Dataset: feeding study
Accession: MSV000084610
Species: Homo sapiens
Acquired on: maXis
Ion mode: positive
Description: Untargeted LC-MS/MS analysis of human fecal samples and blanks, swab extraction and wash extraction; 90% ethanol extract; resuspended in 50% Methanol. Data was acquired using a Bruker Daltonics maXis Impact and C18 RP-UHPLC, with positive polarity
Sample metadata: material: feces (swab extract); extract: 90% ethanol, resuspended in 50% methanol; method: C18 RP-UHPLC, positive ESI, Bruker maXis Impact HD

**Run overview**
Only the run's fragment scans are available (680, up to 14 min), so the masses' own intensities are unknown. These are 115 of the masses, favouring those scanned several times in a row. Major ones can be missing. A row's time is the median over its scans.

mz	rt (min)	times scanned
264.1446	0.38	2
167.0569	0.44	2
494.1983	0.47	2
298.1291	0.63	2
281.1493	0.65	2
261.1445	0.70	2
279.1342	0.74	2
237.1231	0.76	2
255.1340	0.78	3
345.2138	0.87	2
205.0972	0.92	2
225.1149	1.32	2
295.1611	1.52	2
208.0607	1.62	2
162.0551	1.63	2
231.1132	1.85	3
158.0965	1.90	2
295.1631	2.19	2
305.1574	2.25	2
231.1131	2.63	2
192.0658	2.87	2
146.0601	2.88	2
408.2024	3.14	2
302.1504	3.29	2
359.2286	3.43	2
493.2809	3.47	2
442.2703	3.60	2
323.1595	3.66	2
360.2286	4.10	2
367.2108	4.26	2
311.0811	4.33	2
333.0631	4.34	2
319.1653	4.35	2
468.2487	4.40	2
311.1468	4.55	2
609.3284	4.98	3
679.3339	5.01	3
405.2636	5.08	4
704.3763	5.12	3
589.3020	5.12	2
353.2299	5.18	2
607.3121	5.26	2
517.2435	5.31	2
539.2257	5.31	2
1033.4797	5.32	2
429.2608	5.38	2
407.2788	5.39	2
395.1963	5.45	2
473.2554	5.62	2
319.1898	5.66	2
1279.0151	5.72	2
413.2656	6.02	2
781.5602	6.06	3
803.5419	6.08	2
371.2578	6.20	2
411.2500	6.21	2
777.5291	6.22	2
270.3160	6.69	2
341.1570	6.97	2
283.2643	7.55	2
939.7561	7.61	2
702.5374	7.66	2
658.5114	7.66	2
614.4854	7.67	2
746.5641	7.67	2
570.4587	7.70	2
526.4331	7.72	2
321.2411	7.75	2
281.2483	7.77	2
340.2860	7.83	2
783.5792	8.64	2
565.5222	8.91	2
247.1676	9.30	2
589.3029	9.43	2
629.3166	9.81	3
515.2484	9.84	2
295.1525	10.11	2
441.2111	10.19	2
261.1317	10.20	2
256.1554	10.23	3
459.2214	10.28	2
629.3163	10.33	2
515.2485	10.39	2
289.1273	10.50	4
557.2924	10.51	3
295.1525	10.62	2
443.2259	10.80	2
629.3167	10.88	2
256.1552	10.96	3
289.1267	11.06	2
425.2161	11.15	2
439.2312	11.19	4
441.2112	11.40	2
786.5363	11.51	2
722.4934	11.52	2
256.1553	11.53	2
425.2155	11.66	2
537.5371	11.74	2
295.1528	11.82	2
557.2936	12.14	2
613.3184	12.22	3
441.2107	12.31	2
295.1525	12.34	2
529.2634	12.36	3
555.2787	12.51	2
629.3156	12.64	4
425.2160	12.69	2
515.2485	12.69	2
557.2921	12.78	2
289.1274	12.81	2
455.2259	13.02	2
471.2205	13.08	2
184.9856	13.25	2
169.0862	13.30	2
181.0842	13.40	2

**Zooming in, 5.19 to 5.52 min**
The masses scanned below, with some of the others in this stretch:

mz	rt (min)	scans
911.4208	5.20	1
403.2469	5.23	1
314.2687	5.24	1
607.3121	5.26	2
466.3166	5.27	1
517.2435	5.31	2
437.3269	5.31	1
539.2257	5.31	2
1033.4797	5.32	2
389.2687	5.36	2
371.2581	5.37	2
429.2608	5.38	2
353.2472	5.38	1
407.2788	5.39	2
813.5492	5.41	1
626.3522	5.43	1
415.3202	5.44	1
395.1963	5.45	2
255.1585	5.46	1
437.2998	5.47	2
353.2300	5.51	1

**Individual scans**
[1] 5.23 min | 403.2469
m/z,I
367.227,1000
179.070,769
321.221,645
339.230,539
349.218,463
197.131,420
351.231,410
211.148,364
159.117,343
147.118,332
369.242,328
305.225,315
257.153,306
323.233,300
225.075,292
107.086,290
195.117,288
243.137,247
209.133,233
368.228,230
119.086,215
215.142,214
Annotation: C24H34O5, [M+H]+: Dehydrocholic acid or an isomer (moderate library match). C1CC2(C)C(CC1=O)CC(=O)C1C2CC(=O)C2(C)C(C(C)CCC(=O)O)CCC12. Belongs to Steroids and steroid derivatives.
Peak assignments:
- 367.227 C24H31O3+
- 349.218 C24H29O2+
- 339.230 C23H31O2+
- 321.221 C23H29O+
- 257.153 C17H21O2+
- 243.137 C16H19O2+
- 211.148 C16H19+
- 209.133 C16H17+
- 195.117 C15H15+
- 159.117 C12H15+
- 147.118 C11H15+
- 119.086 C9H11+
- 107.086 C8H11+

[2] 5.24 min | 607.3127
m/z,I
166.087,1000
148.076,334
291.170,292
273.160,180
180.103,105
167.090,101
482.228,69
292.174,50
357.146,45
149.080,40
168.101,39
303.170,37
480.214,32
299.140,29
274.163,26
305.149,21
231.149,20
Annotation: Likely formula C33H42N4O7 ([M+H]+, ion C33H43N4O7+). Likely class: Tetrapyrroles and derivatives.
Peak assignments:
- 482.228 C26H32N3O6+
- 357.146 C19H21N2O5+
- 291.170 C16H23N2O3+
- 273.160 C16H21N2O2+
- 180.103 C10H14NO2+
- 166.087 C9H12NO2+
- 148.076 C9H10NO+

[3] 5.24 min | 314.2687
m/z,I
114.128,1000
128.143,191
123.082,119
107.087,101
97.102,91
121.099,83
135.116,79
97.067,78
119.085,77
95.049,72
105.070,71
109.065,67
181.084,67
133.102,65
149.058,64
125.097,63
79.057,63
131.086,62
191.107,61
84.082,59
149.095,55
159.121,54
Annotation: Likely formula C18H35NO3 ([M+H]+, ion C18H36NO3+).
Peak assignments:
- 135.116 C10H15+
- 133.102 C10H13+
- 131.086 C10H11+
- 128.143 C8H18N+
- 125.097 C8H13O+
- 119.085 C9H11+
- 114.128 C7H16N+
- 109.065 C7H9O+
- 105.070 C8H9+
- 97.102 C7H13+
- 95.049 C6H7O+
- 84.082 C5H10N+

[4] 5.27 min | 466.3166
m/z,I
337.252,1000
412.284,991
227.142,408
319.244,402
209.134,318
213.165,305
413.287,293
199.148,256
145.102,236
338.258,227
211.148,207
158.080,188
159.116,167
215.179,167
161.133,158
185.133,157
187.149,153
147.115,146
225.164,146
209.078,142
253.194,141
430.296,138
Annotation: Tentative: glycocholic acid (C26H43NO6, [M+H]+), CC(CCC(=O)NCC(=O)O)C1CCC2C3C(O)CC4CC(O)CCC4(C)C3CC(O)C12C, or a close isomer. The isomer glycohyocholic acid (CC(CCC(=O)NCC(=O)O)C1CCC2C3C(O)C(O)C4CC(O)CCC4(C)C3CCC12C) fits about as well. Class: Lipids and lipid-like molecules > Steroids and steroid derivatives.
Peak assignments:
- 412.284 C26H38NO3+
- 337.252 C24H33O+
- 319.244 C24H31+
- 227.142 C16H19O+
- 225.164 C17H21+
- 213.165 C16H21+
- 211.148 C16H19+
- 209.134 C16H17+
- 199.148 C15H19+
- 187.149 C14H19+
- 185.133 C14H17+
- 161.133 C12H17+
- 159.116 C12H15+
- 158.080 C7H12NO3+
- 145.102 C11H13+

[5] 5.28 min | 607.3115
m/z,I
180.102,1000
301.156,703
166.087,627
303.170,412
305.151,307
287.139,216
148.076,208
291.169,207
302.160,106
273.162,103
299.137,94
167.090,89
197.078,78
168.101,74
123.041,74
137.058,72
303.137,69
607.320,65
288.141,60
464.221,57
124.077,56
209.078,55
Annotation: Likely formula C33H42N4O7 ([M+H]+, ion C33H43N4O7+). Likely class: Tetrapyrroles and derivatives.
Peak assignments:
- 607.320 C33H43N4O7+ precursor
- 305.151 C16H21N2O4+
- 303.170 C17H23N2O3+
- 301.156 C17H21N2O3+
- 287.139 C16H19N2O3+
- 273.162 C16H21N2O2+
- 197.078 C5H13N2O6+
- 180.102 C10H14NO2+
- 168.101 C9H14NO2+
- 166.087 C9H12NO2+
- 148.076 C9H10NO+
- 124.077 C7H10NO+

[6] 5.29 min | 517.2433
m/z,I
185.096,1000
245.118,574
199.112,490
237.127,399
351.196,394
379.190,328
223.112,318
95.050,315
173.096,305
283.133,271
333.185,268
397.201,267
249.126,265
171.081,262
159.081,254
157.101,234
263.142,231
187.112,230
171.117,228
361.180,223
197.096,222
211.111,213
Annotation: Likely formula C28H36O9 ([M+H]+, ion C28H37O9+).
Peak assignments:
- 397.201 C24H29O5+
- 379.190 C24H27O4+
- 351.196 C23H27O3+
- 333.185 C23H25O2+
- 283.133 C18H19O3+
- 263.142 C19H19O+
- 249.126 C18H17O+
- 245.118 C15H17O3+
- 237.127 C17H17O+
- 223.112 C16H15O+
- 211.111 C15H15O+
- 199.112 C14H15O+
- 197.096 C14H13O+
- 187.112 C13H15O+
- 185.096 C13H13O+
- 173.096 C12H13O+
- 171.117 C13H15+
- 171.081 C12H11O+
- 159.081 C11H11O+
- 157.101 C12H13+
- 95.050 C6H7O+

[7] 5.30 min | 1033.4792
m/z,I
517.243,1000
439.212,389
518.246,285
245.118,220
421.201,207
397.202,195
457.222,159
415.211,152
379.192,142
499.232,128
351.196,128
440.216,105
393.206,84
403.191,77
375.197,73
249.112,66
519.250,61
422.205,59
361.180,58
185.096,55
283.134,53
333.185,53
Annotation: Elutes with scan 6, and the two masses fit one molecule, C28H36O9, as [M+H]+ there and [2M+H]+ here. The ion is then C56H73O18+.
Peak assignments:
- 517.243 C28H37O9+
- 499.232 C28H35O8+
- 457.222 C26H33O7+
- 439.212 C26H31O6+
- 421.201 C26H29O5+
- 415.211 C24H31O6+
- 403.191 C26H27O4+
- 397.202 C24H29O5+
- 393.206 C25H29O4+
- 379.192 C24H27O4+
- 375.197 C25H27O3+
- 361.180 C24H25O3+
- 351.196 C23H27O3+
- 333.185 C23H25O2+
- 283.134 C18H19O3+
- 249.112 C14H17O4+
- 245.118 C15H17O3+
- 185.096 C13H13O+

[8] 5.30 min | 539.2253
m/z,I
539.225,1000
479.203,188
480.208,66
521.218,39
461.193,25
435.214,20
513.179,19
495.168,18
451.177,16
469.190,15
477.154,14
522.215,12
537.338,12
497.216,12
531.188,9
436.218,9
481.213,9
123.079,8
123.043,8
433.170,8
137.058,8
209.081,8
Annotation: Elutes with scan 6, and the two masses fit one molecule, C28H36O9, as [M+H]+ there and [M+Na]+ here. That would make the ion C28H36NaO9+.
Peak assignments:
- 539.225 C28H36NaO9+ precursor
- 521.218 C28H34NaO8+
- 497.216 C26H34NaO8+
- 479.203 C26H32NaO7+

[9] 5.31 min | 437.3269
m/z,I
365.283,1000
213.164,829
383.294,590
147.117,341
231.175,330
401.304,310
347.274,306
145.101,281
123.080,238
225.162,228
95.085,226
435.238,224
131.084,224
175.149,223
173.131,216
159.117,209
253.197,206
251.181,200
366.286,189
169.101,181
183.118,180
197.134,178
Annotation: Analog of 5beta-Bufol (CC(CCCC(C)(O)CO)C1CCC2C3C(O)CC4CC(O)CCC4(C)C3CC(O)C12C); mass difference -16.0313, -CH4. 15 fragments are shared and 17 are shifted. Ion C26H45O5+, neutral C26H44O5. Treat the relationship as a lead only.
Peak assignments:
- 401.304 C26H41O3+
- 383.294 C26H39O2+
- 365.283 C26H37O+
- 347.274 C26H35+
- 213.164 C16H21+
- 197.134 C15H17+
- 183.118 C14H15+
- 175.149 C13H19+
- 169.101 C13H13+
- 159.117 C12H15+
- 147.117 C11H15+
- 145.101 C11H13+
- 131.084 C10H11+
- 95.085 C7H11+

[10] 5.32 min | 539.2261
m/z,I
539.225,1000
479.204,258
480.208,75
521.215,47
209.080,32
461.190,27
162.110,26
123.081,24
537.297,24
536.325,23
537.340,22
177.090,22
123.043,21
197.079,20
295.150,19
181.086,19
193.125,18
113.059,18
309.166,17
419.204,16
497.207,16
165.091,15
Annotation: Elutes with scan 6, and the two masses fit one molecule, C28H36O9, as [M+H]+ there and [M+Na]+ here. That would make the ion C28H36NaO9+.
Peak assignments:
- 539.225 C28H36NaO9+ precursor
- 521.215 C28H34NaO8+
- 479.204 C26H32NaO7+
- 461.190 C26H30NaO6+
- 309.166 C15H26NaO5+
- 181.086 C10H13O3+
- 177.090 C11H13O2+
- 165.091 C10H13O2+

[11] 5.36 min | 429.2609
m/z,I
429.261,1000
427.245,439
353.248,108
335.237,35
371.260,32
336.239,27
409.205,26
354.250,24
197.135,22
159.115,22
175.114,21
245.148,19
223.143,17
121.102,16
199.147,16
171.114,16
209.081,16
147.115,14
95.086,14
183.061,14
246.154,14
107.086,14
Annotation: Ion formula C24H38NaO5+; adduct and structure open.

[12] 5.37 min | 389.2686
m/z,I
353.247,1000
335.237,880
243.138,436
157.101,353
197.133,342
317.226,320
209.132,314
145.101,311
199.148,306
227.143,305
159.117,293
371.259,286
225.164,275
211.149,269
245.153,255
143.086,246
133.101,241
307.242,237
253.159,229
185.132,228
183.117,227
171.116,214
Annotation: Ion formula C24H37O4+; adduct and structure open. Likely class: Steroids and steroid derivatives.
Peak assignments:
- 371.259 C24H35O3+
- 353.247 C24H33O2+
- 335.237 C24H31O+
- 317.226 C24H29+
- 307.242 C23H31+
- 245.153 C16H21O2+
- 243.138 C16H19O2+
- 227.143 C16H19O+
- 225.164 C17H21+
- 211.149 C16H19+
- 209.132 C16H17+
- 199.148 C15H19+
- 197.133 C15H17+
- 185.132 C14H17+
- 183.117 C14H15+
- 171.116 C13H15+
- 159.117 C12H15+
- 157.101 C12H13+
- 145.101 C11H13+
- 143.086 C11H11+
- 133.101 C10H13+

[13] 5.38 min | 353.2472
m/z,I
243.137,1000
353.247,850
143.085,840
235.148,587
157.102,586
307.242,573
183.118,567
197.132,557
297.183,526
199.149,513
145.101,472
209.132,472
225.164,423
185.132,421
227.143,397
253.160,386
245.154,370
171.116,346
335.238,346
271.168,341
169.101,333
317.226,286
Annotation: Ion formula C24H33O2+; adduct and structure open. Likely class: Steroids and steroid derivatives. May be an in-source fragment.
Peak assignments:
- 353.247 C24H33O2+ precursor
- 335.238 C24H31O+
- 317.226 C24H29+
- 307.242 C23H31+
- 297.183 C20H25O2+
- 271.168 C18H23O2+
- 253.160 C18H21O+
- 245.154 C16H21O2+
- 243.137 C16H19O2+
- 235.148 C18H19+
- 227.143 C16H19O+
- 225.164 C17H21+
- 209.132 C16H17+
- 199.149 C15H19+
- 197.132 C15H17+
- 185.132 C14H17+
- 183.118 C14H15+
- 171.116 C13H15+
- 169.101 C13H13+
- 157.102 C12H13+
- 145.101 C11H13+
- 143.085 C11H11+

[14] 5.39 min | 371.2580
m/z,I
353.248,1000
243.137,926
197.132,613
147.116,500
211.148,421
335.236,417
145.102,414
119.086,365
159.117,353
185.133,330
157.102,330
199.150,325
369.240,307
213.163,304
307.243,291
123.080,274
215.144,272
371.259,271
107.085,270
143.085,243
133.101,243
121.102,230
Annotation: Ion formula C24H35O3+; adduct and structure open. Likely class: Steroids and steroid derivatives. May be an in-source fragment.
Peak assignments:
- 371.259 C24H35O3+ precursor
- 353.248 C24H33O2+
- 335.236 C24H31O+
- 307.243 C23H31+
- 243.137 C16H19O2+
- 215.144 C15H19O+
- 213.163 C16H21+
- 211.148 C16H19+
- 199.150 C15H19+
- 197.132 C15H17+
- 185.133 C14H17+
- 159.117 C12H15+
- 157.102 C12H13+
- 147.116 C11H15+
- 145.102 C11H13+
- 143.085 C11H11+
- 133.101 C10H13+
- 121.102 C9H13+
- 119.086 C9H11+
- 107.085 C8H11+

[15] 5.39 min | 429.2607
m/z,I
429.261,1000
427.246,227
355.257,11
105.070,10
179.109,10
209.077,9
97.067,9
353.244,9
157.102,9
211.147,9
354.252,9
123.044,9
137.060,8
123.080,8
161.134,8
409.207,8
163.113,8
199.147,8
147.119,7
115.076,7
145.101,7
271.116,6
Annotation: Ion formula C24H38NaO5+; adduct and structure open.

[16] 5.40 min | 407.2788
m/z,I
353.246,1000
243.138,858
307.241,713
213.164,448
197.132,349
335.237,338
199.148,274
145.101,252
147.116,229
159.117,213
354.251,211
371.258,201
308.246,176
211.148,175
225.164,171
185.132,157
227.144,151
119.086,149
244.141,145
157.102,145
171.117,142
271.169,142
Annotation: Neutral formula C24H38O5 ([M+H]+); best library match 3-alpha-7-beta-12-keto, SMILES C1(=O)CC2C(C(O)CC3CC(O)CCC32C)C2CCC(C(C)CCC(=O)O)C12C. Belongs to Steroids and steroid derivatives.
Peak assignments:
- 371.258 C24H35O3+
- 353.246 C24H33O2+
- 335.237 C24H31O+
- 307.241 C23H31+
- 213.164 C16H21+
- 211.148 C16H19+
- 199.148 C15H19+
- 197.132 C15H17+
- 185.132 C14H17+
- 171.117 C13H15+
- 159.117 C12H15+
- 157.102 C12H13+
- 147.116 C11H15+
- 145.101 C11H13+
- 119.086 C9H11+

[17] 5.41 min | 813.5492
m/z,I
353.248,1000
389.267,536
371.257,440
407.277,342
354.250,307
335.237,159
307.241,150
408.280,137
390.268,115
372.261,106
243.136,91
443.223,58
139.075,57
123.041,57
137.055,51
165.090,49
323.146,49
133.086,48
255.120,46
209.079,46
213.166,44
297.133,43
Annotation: Comes out with scan 16, and together they fit one molecule, C24H38O5, as [M+H]+ there and [2M+H]+ here. So this ion is probably C48H77O10+.
Peak assignments:
- 443.223 C29H31O4+
- 407.277 C24H39O5+
- 389.267 C24H37O4+
- 371.257 C24H35O3+
- 353.248 C24H33O2+
- 335.237 C24H31O+
- 323.146 C24H19O+
- 307.241 C23H31+
- 297.133 C15H21O6+
- 243.136 C16H19O2+
- 165.090 C10H13O2+
- 139.075 C8H11O2+

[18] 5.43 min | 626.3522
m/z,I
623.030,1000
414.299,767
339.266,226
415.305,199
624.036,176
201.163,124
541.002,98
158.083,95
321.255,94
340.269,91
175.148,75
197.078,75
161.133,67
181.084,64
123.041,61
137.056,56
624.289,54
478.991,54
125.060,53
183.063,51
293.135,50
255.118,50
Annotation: Likely formula C32H51NO11 ([M+H]+, ion C32H52NO11+).

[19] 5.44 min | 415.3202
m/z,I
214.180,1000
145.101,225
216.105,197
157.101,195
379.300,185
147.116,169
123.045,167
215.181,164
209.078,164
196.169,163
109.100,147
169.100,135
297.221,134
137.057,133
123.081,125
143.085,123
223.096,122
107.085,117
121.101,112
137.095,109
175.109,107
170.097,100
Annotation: Ion formula probably C27H43O3+.

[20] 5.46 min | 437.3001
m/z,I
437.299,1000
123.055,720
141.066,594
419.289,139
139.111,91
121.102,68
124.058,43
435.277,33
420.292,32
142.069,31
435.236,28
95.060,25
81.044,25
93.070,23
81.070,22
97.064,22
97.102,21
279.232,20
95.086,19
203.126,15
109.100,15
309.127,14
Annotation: Likely formula C24H40N2O5 ([M+H]+, ion C24H41N2O5+).
Peak assignments:
- 437.299 C24H41N2O5+ precursor
- 419.289 C24H39N2O4+
- 141.066 C6H9N2O2+
- 139.111 C9H15O+
- 123.055 C6H7N2O+
- 121.102 C9H13+

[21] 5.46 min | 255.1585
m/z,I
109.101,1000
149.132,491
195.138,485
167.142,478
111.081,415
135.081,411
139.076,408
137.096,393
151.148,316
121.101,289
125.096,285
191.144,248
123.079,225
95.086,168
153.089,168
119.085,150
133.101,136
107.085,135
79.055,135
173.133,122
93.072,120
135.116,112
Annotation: Likely formula C14H22O4 ([M+H]+, ion C14H23O4+).
Peak assignments:
- 195.138 C12H19O2+
- 191.144 C13H19O+
- 173.133 C13H17+
- 167.142 C11H19O+
- 151.148 C11H19+
- 149.132 C11H17+
- 139.076 C8H11O2+
- 137.096 C9H13O+
- 135.116 C10H15+
- 135.081 C9H11O+
- 133.101 C10H13+
- 125.096 C8H13O+
- 121.101 C9H13+
- 119.085 C9H11+
- 111.081 C7H11O+
- 109.101 C8H13+
- 107.085 C8H11+
- 95.086 C7H11+
- 79.055 C6H7+

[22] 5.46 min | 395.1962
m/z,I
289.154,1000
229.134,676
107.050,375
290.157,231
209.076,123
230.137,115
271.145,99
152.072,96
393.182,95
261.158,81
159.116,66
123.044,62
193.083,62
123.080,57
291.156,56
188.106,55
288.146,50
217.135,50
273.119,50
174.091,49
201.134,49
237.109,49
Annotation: Likely formula C23H26N2O4 ([M+H]+, ion C23H27N2O4+).
Peak assignments:
- 289.154 C16H21N2O3+
- 271.145 C16H19N2O2+
- 261.158 C15H21N2O2+
- 229.134 C14H17N2O+
- 217.135 C13H17N2O+
- 188.106 C12H14NO+
- 174.091 C11H12NO+
- 159.116 C12H15+
- 152.072 C8H10NO2+
- 107.050 C7H7O+

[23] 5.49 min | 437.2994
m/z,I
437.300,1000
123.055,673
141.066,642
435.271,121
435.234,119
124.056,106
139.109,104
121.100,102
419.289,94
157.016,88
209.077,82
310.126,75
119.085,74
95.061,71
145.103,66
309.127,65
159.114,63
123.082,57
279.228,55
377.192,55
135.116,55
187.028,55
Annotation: Likely formula C24H40N2O5 ([M+H]+, ion C24H41N2O5+). A better scan would help confirm this.
Peak assignments:
- 437.300 C24H41N2O5+ precursor
- 419.289 C24H39N2O4+
- 279.228 C13H31N2O4+
- 159.114 C7H15N2O2+
- 141.066 C6H9N2O2+
- 135.116 C10H15+
- 123.055 C6H7N2O+
- 119.085 C9H11+
- 95.061 C5H7N2+

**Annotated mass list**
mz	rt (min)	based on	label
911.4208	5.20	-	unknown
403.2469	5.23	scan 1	tentatively Dehydrocholic acid or an isomer, C24H34O5 [M+H]+
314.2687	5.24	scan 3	probably C18H35NO3 [M+H]+
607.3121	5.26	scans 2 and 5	probably C33H42N4O7 [M+H]+
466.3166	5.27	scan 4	tentatively glycocholic acid or an isomer, C26H43NO6 [M+H]+
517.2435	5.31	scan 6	probably C28H36O9 [M+H]+
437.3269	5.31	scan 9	C26H45O5+
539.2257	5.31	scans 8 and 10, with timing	probably [M+Na]+ of the molecule that gives 517.2435 (C28H36O9)
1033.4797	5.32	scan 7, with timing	probably [2M+H]+ of the molecule that gives 517.2435 (C28H36O9)
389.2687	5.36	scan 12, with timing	probably [M+H-H2O]+ of the molecule that gives 407.2788 (putatively 3-alpha-7-beta-12-keto)
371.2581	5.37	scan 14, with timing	probably [M+H-2H2O]+ of the molecule that gives 407.2788 (putatively 3-alpha-7-beta-12-keto)
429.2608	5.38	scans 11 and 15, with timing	probably [M+Na]+ of the molecule that gives 407.2788 (putatively 3-alpha-7-beta-12-keto)
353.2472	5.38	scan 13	C24H33O2+
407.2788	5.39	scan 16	putatively 3-alpha-7-beta-12-keto, C24H38O5 [M+H]+
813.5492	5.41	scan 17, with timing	probably [2M+H]+ of the molecule that gives 407.2788 (putatively 3-alpha-7-beta-12-keto)
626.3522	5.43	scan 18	probably C32H51NO11 [M+H]+
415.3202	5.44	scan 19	tentatively C27H43O3+
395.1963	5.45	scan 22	probably C23H26N2O4 [M+H]+
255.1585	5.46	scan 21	probably C14H22O4 [M+H]+
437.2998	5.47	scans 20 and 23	probably C24H40N2O5 [M+H]+
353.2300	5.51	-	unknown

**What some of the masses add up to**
- At 5.31 min, 3 masses probably come from one molecule, C28H36O9: 517.2435 [M+H]+, 539.2257 [M+Na]+ and 1033.4797 [2M+H]+.
- At 5.39 min, 5 masses probably come from one molecule, putatively 3-alpha-7-beta-12-keto (C24H38O5): 407.2788 [M+H]+, 429.2608 [M+Na]+, 389.2687 [M+H-H2O]+, 371.2581 [M+H-2H2O]+ and 813.5492 [2M+H]+.